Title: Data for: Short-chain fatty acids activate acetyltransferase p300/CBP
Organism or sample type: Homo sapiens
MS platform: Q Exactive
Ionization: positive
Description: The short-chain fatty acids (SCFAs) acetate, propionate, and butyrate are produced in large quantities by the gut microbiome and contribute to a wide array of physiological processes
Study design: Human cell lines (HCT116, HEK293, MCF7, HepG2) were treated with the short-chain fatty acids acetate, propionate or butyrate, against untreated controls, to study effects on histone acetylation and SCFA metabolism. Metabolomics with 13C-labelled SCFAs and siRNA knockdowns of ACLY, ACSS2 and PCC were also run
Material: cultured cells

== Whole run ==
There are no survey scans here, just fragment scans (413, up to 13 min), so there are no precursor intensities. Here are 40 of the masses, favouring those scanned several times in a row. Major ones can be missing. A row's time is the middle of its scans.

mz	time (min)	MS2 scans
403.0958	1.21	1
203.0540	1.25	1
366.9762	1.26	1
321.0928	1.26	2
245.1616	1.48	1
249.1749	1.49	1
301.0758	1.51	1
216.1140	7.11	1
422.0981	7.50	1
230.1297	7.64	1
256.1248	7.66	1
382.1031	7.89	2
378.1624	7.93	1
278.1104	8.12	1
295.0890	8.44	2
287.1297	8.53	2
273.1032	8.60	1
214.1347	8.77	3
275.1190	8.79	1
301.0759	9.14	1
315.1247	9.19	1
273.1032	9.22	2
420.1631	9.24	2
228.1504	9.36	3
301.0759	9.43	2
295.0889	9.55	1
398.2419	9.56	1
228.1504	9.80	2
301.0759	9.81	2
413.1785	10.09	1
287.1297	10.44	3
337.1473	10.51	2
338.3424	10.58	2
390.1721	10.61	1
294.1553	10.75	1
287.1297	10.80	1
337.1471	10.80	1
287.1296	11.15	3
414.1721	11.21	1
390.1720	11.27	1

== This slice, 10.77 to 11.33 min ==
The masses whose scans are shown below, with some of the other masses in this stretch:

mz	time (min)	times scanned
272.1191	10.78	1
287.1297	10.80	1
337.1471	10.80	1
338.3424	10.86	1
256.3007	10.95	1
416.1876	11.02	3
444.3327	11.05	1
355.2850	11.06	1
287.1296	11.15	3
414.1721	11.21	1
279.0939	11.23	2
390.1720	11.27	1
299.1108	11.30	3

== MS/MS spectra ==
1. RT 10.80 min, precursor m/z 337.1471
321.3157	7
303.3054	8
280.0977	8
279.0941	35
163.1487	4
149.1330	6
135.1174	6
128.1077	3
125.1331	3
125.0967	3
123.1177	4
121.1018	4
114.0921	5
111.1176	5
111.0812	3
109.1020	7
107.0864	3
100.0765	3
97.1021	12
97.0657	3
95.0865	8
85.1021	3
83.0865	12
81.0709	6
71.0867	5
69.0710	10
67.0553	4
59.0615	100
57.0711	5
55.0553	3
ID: Fragments with one fitting formula: 149.1330 C11H17+, 135.1174 C10H15+, 111.1176 C8H15+, 109.1020 C8H13+, 97.1021 C7H13+.

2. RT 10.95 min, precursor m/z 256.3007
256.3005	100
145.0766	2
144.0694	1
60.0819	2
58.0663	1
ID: Ion formula C17H38N+; adduct and structure open. This scan alone may not settle the call.

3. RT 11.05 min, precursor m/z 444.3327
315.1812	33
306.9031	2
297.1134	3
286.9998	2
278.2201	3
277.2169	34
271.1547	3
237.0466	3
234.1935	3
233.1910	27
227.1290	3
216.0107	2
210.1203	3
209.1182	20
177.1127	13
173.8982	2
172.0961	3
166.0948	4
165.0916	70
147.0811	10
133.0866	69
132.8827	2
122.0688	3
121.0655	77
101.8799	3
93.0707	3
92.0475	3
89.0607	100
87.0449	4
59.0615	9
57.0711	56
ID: Likely CC(C)(C)CC(C)(C)c1ccc(OCCOCCOCCOCCOCCO)cc1 (C24H42O6, [M+NH4]+).
Peak formulas, by exact mass:
  315.1812 C16H27O6+ (*c1ccc(OCCOCCOCCOCCOCCO)cc1)
  233.1910 C16H25O+ (*CCOc1ccc(C(C)(C)CC(C)(C)C)cc1)
  209.1182 C12H17O3+
  165.0916 C10H13O2+
  147.0811 C10H11O+
  121.0655 C8H9O+
  87.0449 C4H7O2+
  57.0711 C4H9+ (*C(C)(C)C)
Chance of each structure for C24H42O6 [M+NH4]+:
  CC(C)(C)CC(C)(C)c1ccc(OCCOCCOCCOCCOCCO)cc1: 0.75
  something else: 0.25

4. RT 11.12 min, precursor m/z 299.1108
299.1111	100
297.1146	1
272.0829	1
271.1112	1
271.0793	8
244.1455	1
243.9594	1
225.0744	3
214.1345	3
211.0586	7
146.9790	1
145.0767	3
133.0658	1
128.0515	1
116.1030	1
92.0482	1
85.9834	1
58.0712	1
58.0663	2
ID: [M+Na]+ of C12H20O7; best candidate, uncertain: Triethyl citrate, CCOC(=O)CC(O)(CC(=O)OCC)C(=O)OCC.
Peak formulas, by exact mass:
  299.1111 C12H20NaO7+ (precursor)
  271.0793 C10H16NaO7+
  225.0744 C9H14NaO5+
  211.0586 C8H12NaO5+
  133.0658 C9H9O+
Chance of each structure for C12H20O7 [M+Na]+:
  Triethyl citrate, CCOC(=O)CC(O)(CC(=O)OCC)C(=O)OCC: 0.69
  CCOC(=O)C(O)C1CCC(C(O)C(=O)OCC)O1: 0.04
  diethyl 3-hydroxy-3-(2-methoxyacetyl)pentanedioate, CCOC(=O)CC(O)(CC(=O)OCC)C(=O)COC: 0.04
  something else: 0.23

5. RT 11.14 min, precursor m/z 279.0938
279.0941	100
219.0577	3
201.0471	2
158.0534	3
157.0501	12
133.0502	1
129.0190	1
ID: Tentative composition C18H16OP+.

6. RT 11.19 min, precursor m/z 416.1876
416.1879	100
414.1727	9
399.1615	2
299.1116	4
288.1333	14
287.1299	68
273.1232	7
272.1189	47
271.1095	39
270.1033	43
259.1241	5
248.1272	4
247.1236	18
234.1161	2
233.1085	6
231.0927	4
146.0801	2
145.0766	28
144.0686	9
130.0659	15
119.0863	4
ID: Fragments with one fitting formula: 145.0766 C9H9N2+, 130.0659 C9H8N+, 119.0863 C9H11+. Often a marker: 130.0659 (indole methylene); isomers are possible.

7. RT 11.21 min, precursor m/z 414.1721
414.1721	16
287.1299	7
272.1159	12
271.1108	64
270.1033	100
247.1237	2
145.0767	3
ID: Candidate ion formulas, none certain: C24H26ClN3Na+ 0.16.

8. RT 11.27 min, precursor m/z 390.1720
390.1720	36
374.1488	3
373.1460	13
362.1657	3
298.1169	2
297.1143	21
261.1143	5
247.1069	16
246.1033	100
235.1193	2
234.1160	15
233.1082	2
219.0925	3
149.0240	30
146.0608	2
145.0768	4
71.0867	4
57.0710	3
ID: Tentative composition C25H20N5+.
Peak formulas, by exact mass:
  390.1720 C25H20N5+ (precursor)
  373.1460 C25H17N4+
  297.1143 C19H13N4+
  261.1143 C16H13N4+
  246.1033 C16H12N3+
  234.1160 C16H14N2+•

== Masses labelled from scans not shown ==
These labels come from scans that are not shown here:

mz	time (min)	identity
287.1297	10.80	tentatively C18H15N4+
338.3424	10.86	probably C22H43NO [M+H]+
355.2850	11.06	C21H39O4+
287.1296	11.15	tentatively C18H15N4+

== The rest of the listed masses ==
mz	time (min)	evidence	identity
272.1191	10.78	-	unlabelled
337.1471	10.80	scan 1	unlabelled
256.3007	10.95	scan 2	probably C17H38N+
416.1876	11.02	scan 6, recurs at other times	unlabelled (perhaps background, or a peak's tail)
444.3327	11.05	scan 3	likely CC(C)(C)CC(C)(C)c1ccc(OCCOCCOCCOCCOCCO)cc1, C24H42O6 [M+NH4]+, usually a lab contaminant
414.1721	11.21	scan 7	unlabelled
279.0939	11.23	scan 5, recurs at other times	tentatively C18H16OP+ (perhaps background, or a peak's tail)
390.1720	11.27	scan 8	tentatively C25H20N5+
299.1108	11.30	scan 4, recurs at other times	tentatively Triethyl citrate, C12H20O7 [M+Na]+, usually a lab contaminant (perhaps background, or a peak's tail)